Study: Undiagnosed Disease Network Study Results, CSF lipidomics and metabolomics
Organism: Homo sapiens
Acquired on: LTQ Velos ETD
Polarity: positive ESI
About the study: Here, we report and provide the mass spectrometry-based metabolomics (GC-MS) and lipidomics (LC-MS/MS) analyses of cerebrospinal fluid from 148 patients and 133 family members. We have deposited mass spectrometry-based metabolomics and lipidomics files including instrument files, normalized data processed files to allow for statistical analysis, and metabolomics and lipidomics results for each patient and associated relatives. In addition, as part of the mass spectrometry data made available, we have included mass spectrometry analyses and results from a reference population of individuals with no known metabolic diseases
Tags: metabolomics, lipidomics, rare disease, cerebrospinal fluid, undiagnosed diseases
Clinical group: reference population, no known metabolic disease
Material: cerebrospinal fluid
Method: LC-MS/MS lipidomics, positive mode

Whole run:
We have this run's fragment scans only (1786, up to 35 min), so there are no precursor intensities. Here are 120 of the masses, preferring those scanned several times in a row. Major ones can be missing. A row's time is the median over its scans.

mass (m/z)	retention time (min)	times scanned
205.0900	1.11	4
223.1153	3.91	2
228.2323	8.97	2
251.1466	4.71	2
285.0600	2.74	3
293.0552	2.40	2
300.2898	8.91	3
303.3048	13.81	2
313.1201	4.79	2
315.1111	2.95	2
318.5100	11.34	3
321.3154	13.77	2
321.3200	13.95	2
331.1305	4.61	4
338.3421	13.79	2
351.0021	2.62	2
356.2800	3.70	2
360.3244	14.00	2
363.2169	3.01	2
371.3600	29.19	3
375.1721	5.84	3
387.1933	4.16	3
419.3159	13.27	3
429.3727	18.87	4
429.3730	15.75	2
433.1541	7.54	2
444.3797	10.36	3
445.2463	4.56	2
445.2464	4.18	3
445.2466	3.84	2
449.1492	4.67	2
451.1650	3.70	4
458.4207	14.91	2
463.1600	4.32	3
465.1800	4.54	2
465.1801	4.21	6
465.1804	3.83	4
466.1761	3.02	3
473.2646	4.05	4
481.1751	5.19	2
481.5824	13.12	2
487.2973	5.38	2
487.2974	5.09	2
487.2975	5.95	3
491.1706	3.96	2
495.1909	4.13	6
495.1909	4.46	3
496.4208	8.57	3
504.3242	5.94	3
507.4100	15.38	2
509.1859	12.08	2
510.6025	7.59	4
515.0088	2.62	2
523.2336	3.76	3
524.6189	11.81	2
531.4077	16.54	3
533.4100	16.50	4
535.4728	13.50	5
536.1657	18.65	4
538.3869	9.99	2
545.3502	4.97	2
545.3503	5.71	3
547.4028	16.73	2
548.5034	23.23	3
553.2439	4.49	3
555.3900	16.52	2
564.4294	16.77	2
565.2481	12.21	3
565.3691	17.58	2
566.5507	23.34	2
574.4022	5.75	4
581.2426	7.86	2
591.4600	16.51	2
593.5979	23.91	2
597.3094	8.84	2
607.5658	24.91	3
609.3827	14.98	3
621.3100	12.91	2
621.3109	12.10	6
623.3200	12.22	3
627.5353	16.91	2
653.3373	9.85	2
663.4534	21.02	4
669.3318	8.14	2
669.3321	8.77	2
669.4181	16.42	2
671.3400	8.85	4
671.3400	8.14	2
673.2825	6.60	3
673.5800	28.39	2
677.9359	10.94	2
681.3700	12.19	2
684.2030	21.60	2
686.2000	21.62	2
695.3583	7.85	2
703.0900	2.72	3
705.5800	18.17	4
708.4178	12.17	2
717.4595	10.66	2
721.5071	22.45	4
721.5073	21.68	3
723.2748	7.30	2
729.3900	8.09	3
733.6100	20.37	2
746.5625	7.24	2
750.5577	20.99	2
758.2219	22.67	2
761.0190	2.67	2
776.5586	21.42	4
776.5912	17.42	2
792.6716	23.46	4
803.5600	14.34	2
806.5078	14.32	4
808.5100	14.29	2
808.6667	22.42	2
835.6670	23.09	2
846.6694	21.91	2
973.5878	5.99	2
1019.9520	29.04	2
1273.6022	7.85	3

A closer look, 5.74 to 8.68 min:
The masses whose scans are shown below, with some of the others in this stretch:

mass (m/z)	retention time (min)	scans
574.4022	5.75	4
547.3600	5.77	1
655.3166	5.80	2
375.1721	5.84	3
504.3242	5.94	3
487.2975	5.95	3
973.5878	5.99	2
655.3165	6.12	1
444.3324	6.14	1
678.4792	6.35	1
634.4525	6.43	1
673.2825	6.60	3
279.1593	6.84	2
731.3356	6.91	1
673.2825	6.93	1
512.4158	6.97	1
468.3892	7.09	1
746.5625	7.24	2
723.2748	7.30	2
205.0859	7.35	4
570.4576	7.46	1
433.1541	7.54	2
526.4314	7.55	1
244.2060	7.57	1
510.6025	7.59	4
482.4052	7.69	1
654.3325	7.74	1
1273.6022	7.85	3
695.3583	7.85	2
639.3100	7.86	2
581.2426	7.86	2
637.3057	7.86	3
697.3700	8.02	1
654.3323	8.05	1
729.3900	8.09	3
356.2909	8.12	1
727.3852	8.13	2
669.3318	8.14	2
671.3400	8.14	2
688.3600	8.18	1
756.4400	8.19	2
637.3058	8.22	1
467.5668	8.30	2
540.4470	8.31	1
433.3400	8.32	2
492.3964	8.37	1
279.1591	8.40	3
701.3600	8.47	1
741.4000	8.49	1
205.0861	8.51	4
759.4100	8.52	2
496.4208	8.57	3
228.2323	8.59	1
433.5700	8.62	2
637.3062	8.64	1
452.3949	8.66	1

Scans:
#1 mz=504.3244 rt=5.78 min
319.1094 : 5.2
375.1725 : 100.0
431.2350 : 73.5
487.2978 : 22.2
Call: Ion formula probably C29H47NO4P+.
Peak assignments: m/z 487.2978 C29H44O4P+ (loss of NH3); m/z 431.2350 C25H36O4P+ (loss of C4H11N); m/z 375.1725 C21H28O4P+; m/z 319.1094 C17H20O4P+
Chance of each structure for C29H43O4P [M+NH4]+: CC(C)(C)c1cc2c(c(C(C)(C)C)c1)OP(=O)(O)Oc1c(cc(C(C)(C)C)cc1C(C)(C)C)C2 47%; none of these 53%

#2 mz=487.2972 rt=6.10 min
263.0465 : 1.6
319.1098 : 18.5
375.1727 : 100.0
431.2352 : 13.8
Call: Tentatively CC(C)(C)c1cc2c(c(C(C)(C)C)c1)OP(=O)(O)Oc1c(cc(C(C)(C)C)cc1C(C)(C)C)C2 (C29H43O4P, [M+H]+). Class: Organic phosphoric acids and derivatives.
Peak assignments: m/z 431.2352 C25H36O4P+ (loss of C4H8); m/z 375.1727 C21H28O4P+; m/z 319.1098 C17H20O4P+
Chance of each structure for C29H43O4P [M+H]+: CC(C)(C)c1cc2c(c(C(C)(C)C)c1)OP(=O)(O)Oc1c(cc(C(C)(C)C)cc1C(C)(C)C)C2 54%; CC(C)(C)c1ccc2c(C(C)(C)C)c1Cc1c(C(C)(C)C)ccc(c1C(C)(C)C)OP(=O)(O)O2 4%; COP1(=O)Oc2c(cc(C(C)(C)C)cc2C(C)(C)C)-c2cc(C(C)(C)C)cc(C(C)(C)C)c2O1 4%; CC(C)(C)c1cc2c(c(C(C)(C)C)c1)Cc1c(cc(C(C)(C)C)cc1C(C)(C)C)OP(=O)(O)O2 4%; none of these 34%

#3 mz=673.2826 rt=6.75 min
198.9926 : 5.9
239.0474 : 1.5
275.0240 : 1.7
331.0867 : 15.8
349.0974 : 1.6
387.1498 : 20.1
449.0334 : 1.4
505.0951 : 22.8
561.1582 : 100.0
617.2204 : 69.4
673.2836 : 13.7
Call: Precursor loses C4H8 to 617.2204. Ranked ion formulas (unconfirmed): C33H46NaO13+, score 0.54. Top candidate: [M+Na]+ of C33H46O13. If C33H46NaO13+: fragment formulas: 617.2204 C29H38NaO13+, 561.1582 C25H30NaO13+, 505.0951 C21H22NaO13+, 387.1498 C14H27O12+, 331.0867 C10H19O12+. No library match.

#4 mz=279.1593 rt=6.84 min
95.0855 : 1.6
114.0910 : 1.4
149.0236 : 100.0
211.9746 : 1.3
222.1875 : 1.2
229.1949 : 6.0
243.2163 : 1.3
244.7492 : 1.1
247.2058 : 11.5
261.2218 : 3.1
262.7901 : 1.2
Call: Ion C16H23O4+, likely [M+H]+ of C16H22O4; structure open. Class: Benzene and substituted derivatives. A better scan would help confirm this.
Peak assignments: m/z 149.0236 C8H5O3+
Chance of each structure for C16H22O4 [M+H]+: Dibutyl phthalate, CCCCOC(=O)c1ccccc1C(=O)OCCCC 17%; Diisobutyl phthalate, CC(C)COC(=O)c1ccccc1C(=O)OCC(C)C 7%; Octyl hydrogen phthalate, CCCCCCCCOC(=O)c1ccccc1C(=O)O 5%; none of these 71%

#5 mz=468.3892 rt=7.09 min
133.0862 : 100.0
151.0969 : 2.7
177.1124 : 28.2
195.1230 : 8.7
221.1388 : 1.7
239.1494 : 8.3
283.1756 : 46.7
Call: Ion C24H54NO7+, likely [M+NH4]+ of C24H50O7; structure open.
Peak assignments: m/z 283.1756 C12H27O7+; m/z 239.1494 C10H23O6+; m/z 195.1230 C8H19O5+

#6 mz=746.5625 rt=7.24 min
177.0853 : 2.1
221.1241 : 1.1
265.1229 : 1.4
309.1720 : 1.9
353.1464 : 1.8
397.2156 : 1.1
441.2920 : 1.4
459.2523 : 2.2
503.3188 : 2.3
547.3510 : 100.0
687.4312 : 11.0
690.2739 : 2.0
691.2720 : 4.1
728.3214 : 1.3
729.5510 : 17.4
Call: Ion formula probably C37H80NO13+. A better scan would help confirm this.

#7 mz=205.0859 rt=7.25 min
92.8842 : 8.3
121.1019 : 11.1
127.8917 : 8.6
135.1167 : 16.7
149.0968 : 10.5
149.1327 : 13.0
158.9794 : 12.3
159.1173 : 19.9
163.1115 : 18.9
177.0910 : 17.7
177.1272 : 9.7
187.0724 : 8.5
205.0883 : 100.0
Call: Ion formula probably C12H13O3+. A better scan would help confirm this.

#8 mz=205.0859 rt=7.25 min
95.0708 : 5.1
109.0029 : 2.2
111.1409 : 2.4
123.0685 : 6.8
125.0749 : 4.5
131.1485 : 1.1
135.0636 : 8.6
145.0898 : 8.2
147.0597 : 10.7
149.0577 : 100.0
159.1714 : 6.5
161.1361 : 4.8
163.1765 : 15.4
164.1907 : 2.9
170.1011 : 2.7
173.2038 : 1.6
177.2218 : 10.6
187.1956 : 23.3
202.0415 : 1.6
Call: Ion formula probably C12H13O3+. A better scan would help confirm this. Much of the strong signal is not assigned to this ion.

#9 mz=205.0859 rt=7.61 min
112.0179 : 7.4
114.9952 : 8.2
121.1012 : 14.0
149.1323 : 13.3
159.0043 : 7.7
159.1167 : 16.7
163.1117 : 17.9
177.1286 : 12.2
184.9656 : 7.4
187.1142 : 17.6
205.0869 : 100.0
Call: Ion formula probably C12H13O3+. A better scan would help confirm this.

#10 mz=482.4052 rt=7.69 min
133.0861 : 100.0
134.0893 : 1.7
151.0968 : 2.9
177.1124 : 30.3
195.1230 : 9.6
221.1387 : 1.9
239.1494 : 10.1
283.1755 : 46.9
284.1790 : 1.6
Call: Ion C25H56NO7+, likely [M+NH4]+ of C25H52O7; structure open. Class: Organooxygen compounds.
Peak assignments: m/z 283.1755 C12H27O7+; m/z 239.1494 C10H23O6+; m/z 195.1230 C8H19O5+
Chance of each structure for C25H52O7 [M+NH4]+: CCCCCCCCCCCCCOCCOCCOCCOCCOCCOCCO 24%; CCCCCCCCCCCC(C)OCCOCCOCCOCCOCCOCCO (in silico) 8%; none of these 68%

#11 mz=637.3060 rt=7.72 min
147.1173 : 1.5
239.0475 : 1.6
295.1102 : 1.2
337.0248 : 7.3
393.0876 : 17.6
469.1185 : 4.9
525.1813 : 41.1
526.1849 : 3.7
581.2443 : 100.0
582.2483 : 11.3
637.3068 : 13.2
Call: Ion formula probably C33H51O8P2+.
Peak assignments: m/z 637.3068 C33H51O8P2+ (precursor); m/z 581.2443 C29H43O8P2+ (loss of C4H8); m/z 525.1813 C25H35O8P2+; m/z 469.1185 C21H27O8P2+; m/z 393.0876 C15H23O8P2+; m/z 337.0248 C11H15O8P2+
Chance of each structure for C33H50O8P2 [M+H]+: CC(C)(C)c1ccc(OP2(=O)OCC3(CO2)COP(=O)(Oc2ccc(C(C)(C)C)cc2C(C)(C)C)OC3)c(C(C)(C)C)c1 47%; none of these 53%

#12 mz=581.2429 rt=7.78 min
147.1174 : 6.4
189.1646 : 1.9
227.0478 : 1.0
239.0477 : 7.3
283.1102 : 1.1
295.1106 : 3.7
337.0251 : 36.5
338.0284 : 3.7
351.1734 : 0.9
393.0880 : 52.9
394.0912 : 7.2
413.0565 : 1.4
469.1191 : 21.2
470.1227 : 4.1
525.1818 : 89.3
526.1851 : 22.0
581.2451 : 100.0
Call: Precursor loses C4H8 to 525.1818. Fragments with one fitting formula: 147.1174 C11H15+. No formula scored well. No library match.

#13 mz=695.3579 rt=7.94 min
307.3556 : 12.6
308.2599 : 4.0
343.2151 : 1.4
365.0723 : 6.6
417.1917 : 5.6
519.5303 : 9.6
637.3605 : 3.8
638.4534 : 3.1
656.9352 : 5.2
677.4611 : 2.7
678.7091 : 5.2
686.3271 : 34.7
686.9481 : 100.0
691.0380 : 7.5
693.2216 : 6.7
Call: Ion formula probably C35H57N2O8P2+. This ion alone may not settle the call. Much of the strong signal is not assigned to this ion.

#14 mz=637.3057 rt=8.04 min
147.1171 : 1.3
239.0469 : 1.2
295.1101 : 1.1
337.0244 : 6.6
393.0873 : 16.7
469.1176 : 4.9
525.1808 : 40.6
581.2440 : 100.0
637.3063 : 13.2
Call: Ion formula probably C33H51O8P2+. This ion alone may not settle the call.
Peak assignments: m/z 637.3063 C33H51O8P2+ (precursor); m/z 581.2440 C29H43O8P2+ (loss of C4H8); m/z 525.1808 C25H35O8P2+; m/z 469.1176 C21H27O8P2+; m/z 393.0873 C15H23O8P2+; m/z 337.0244 C11H15O8P2+

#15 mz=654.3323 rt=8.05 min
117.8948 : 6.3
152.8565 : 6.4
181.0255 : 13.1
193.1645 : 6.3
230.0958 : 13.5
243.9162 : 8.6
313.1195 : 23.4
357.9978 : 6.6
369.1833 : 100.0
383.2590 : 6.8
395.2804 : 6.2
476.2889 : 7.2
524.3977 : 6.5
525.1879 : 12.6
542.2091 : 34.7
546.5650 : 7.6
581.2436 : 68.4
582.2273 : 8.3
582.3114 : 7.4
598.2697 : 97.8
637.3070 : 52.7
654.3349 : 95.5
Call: Ion formula probably C33H54NO8P2+. A better scan would help confirm this.
Peak assignments: m/z 654.3349 C33H54NO8P2+ (precursor); m/z 637.3070 C33H51O8P2+ (loss of NH3); m/z 598.2697 C29H46NO8P2+ (loss of C4H8); m/z 582.3114 C30H50NO6P2+ (loss of C3H4O2); m/z 581.2436 C29H43O8P2+ (loss of C4H11N); m/z 542.2091 C25H38NO8P2+; m/z 395.2804 C23H39O5+; m/z 383.2590 C25H35O3+; m/z 369.1833 C19H30O5P+; m/z 313.1195 C15H22O5P+; m/z 230.0958 C17H12N+; m/z 181.0255 C5H10O5P+

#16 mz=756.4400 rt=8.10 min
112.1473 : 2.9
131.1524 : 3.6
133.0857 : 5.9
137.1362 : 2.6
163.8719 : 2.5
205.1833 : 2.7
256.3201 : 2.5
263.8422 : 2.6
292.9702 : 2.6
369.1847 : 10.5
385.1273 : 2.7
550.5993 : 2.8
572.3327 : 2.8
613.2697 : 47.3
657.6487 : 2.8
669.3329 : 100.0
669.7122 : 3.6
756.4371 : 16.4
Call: Fragments with one fitting formula: 133.0857 C6H13O3+. Ranked ion formulas (unconfirmed): C35H66NO16+, score 0.16. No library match.

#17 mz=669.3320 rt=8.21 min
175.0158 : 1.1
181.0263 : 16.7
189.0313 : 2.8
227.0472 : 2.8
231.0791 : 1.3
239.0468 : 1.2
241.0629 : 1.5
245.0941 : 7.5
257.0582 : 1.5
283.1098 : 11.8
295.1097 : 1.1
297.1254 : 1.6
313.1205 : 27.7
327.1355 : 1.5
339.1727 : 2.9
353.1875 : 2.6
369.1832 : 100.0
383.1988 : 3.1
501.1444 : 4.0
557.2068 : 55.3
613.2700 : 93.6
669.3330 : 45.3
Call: Precursor loses C4H8 to 613.2700. Ranked ion formulas (unconfirmed): C34H55O9P2+, score 0.23. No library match.

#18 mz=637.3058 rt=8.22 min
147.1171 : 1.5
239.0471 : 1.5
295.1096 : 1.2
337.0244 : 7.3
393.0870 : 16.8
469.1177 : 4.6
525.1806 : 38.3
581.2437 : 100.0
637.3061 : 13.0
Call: Precursor loses C4H8 to 581.2437. Ranked ion formulas (unconfirmed): C27H50NaO15+, score 0.26. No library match.

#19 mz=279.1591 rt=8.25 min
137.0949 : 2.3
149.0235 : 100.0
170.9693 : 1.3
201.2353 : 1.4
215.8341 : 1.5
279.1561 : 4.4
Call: Tentatively Dibutyl phthalate, CCCCOC(=O)c1ccccc1C(=O)OCCCC or a related isomer (C16H22O4, [M+H]+).
Peak assignments: m/z 149.0235 C8H5O3+
Chance of each structure for C16H22O4 [M+H]+: Dibutyl phthalate, CCCCOC(=O)c1ccccc1C(=O)OCCCC 36%; Diisobutyl phthalate, CC(C)COC(=O)c1ccccc1C(=O)OCC(C)C 7%; Octyl hydrogen phthalate, CCCCCCCCOC(=O)c1ccccc1C(=O)O 6%; none of these 51%

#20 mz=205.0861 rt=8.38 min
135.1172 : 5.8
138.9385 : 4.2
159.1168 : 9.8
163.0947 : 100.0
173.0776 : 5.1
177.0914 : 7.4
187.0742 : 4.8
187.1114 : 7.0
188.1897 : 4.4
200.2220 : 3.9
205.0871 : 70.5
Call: Ion formula probably C12H13O3+. A better scan would help confirm this.

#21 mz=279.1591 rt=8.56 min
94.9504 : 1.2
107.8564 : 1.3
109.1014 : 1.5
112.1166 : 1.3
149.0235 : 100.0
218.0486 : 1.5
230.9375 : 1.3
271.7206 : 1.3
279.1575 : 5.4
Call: Tentatively Dibutyl phthalate, CCCCOC(=O)c1ccccc1C(=O)OCCCC or a related isomer (C16H22O4, [M+H]+). Class: Benzene and substituted derivatives.
Peak assignments: m/z 279.1575 C16H23O4+ (precursor); m/z 149.0235 C8H5O3+

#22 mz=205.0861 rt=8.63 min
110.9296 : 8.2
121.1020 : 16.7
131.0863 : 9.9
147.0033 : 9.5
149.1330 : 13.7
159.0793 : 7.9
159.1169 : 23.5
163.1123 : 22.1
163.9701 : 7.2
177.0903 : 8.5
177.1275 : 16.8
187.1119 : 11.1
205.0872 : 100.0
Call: Ion formula probably C12H13O3+. A better scan would help confirm this.

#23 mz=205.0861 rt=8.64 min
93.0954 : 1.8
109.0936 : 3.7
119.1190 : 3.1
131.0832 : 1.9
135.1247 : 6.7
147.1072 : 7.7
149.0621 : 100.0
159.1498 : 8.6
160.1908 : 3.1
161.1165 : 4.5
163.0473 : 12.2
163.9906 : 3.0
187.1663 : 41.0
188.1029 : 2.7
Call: Ion formula probably C12H13O3+. A better scan would help confirm this. Much of the strong signal is not assigned to this ion.

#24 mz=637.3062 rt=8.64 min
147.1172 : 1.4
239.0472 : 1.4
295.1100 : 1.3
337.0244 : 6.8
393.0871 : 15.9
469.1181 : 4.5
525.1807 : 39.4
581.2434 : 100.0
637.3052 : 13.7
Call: Precursor loses C4H8 to 581.2434. Ranked ion formulas (unconfirmed): C29H49O15+, score 0.81. Top candidate: [M+H]+ of C29H48O15. If C29H49O15+: fragments: 581.2434 C25H41O15+, 525.1807 C21H33O15+, 469.1181 C17H25O15+, 393.0871 C11H21O15+. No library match.

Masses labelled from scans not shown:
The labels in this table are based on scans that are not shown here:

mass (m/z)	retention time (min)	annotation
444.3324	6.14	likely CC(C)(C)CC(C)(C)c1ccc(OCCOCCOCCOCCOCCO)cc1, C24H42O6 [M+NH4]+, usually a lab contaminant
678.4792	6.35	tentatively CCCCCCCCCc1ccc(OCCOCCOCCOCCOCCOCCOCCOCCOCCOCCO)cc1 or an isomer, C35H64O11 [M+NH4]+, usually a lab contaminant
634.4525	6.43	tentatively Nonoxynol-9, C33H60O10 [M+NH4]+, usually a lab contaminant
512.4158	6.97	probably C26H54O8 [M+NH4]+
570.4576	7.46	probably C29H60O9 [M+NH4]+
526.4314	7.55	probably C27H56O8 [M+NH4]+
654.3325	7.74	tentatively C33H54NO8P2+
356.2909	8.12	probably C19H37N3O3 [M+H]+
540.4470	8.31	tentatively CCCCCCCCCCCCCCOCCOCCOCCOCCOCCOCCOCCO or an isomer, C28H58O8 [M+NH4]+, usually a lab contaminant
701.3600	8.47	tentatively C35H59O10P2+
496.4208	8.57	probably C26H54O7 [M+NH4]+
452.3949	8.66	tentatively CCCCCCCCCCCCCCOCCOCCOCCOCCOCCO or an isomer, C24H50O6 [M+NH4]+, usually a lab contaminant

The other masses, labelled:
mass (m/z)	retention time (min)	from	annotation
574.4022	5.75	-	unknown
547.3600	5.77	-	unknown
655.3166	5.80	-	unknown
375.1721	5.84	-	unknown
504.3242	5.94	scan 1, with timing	probably [M+NH4]+ of the molecule that gives 487.2975 (C29H43O4P), usually a lab contaminant
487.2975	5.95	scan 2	tentatively CC(C)(C)c1cc2c(c(C(C)(C)C)c1)OP(=O)(O)Oc1c(cc(C(C)(C)C)cc1C(C)(C)C)C2, C29H43O4P [M+H]+, usually a lab contaminant
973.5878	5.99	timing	probably [2M+H]+ of the molecule that gives 487.2975 (C29H43O4P), usually a lab contaminant
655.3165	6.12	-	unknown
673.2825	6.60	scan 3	unknown
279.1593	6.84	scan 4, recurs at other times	probably C16H22O4 [M+H]+ (perhaps background, or a peak's tail)
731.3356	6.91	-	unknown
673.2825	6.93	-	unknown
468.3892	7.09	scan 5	probably C24H50O7 [M+NH4]+
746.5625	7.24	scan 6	tentatively C37H80NO13+
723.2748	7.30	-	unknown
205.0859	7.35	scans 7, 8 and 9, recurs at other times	tentatively C12H13O3+ (perhaps background, or a peak's tail)
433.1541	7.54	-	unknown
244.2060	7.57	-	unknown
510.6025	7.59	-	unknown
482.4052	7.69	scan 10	probably C25H52O7 [M+NH4]+
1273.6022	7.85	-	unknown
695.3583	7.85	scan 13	tentatively C35H57N2O8P2+ (the spectrum may be mixed)
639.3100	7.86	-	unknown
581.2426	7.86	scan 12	unknown
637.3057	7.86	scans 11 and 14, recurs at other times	tentatively C33H51O8P2+ (perhaps background, or a peak's tail)
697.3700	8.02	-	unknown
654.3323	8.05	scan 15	tentatively C33H54NO8P2+
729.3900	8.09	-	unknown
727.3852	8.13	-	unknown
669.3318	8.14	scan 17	unknown
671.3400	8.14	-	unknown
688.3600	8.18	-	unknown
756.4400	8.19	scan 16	unknown
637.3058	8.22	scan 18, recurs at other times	unknown (perhaps background, or a peak's tail)
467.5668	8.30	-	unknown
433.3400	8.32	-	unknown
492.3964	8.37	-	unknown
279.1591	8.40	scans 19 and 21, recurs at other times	tentatively Dibutyl phthalate or an isomer, C16H22O4 [M+H]+, usually a lab contaminant (perhaps background, or a peak's tail)
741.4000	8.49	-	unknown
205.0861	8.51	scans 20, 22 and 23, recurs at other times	tentatively C12H13O3+ (perhaps background, or a peak's tail)
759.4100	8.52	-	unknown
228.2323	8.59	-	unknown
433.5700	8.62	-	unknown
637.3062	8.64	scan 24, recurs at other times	unknown (perhaps background, or a peak's tail)

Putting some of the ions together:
- At 5.95 min, 3 masses probably come from one molecule, tentatively CC(C)(C)c1cc2c(c(C(C)(C)C)c1)OP(=O)(O)Oc1c(cc(C(C)(C)C)cc1C(C)(C)C)C2 (C29H43O4P), usually a lab contaminant: 487.2975 [M+H]+, 504.3242 [M+NH4]+ and 973.5878 [2M+H]+.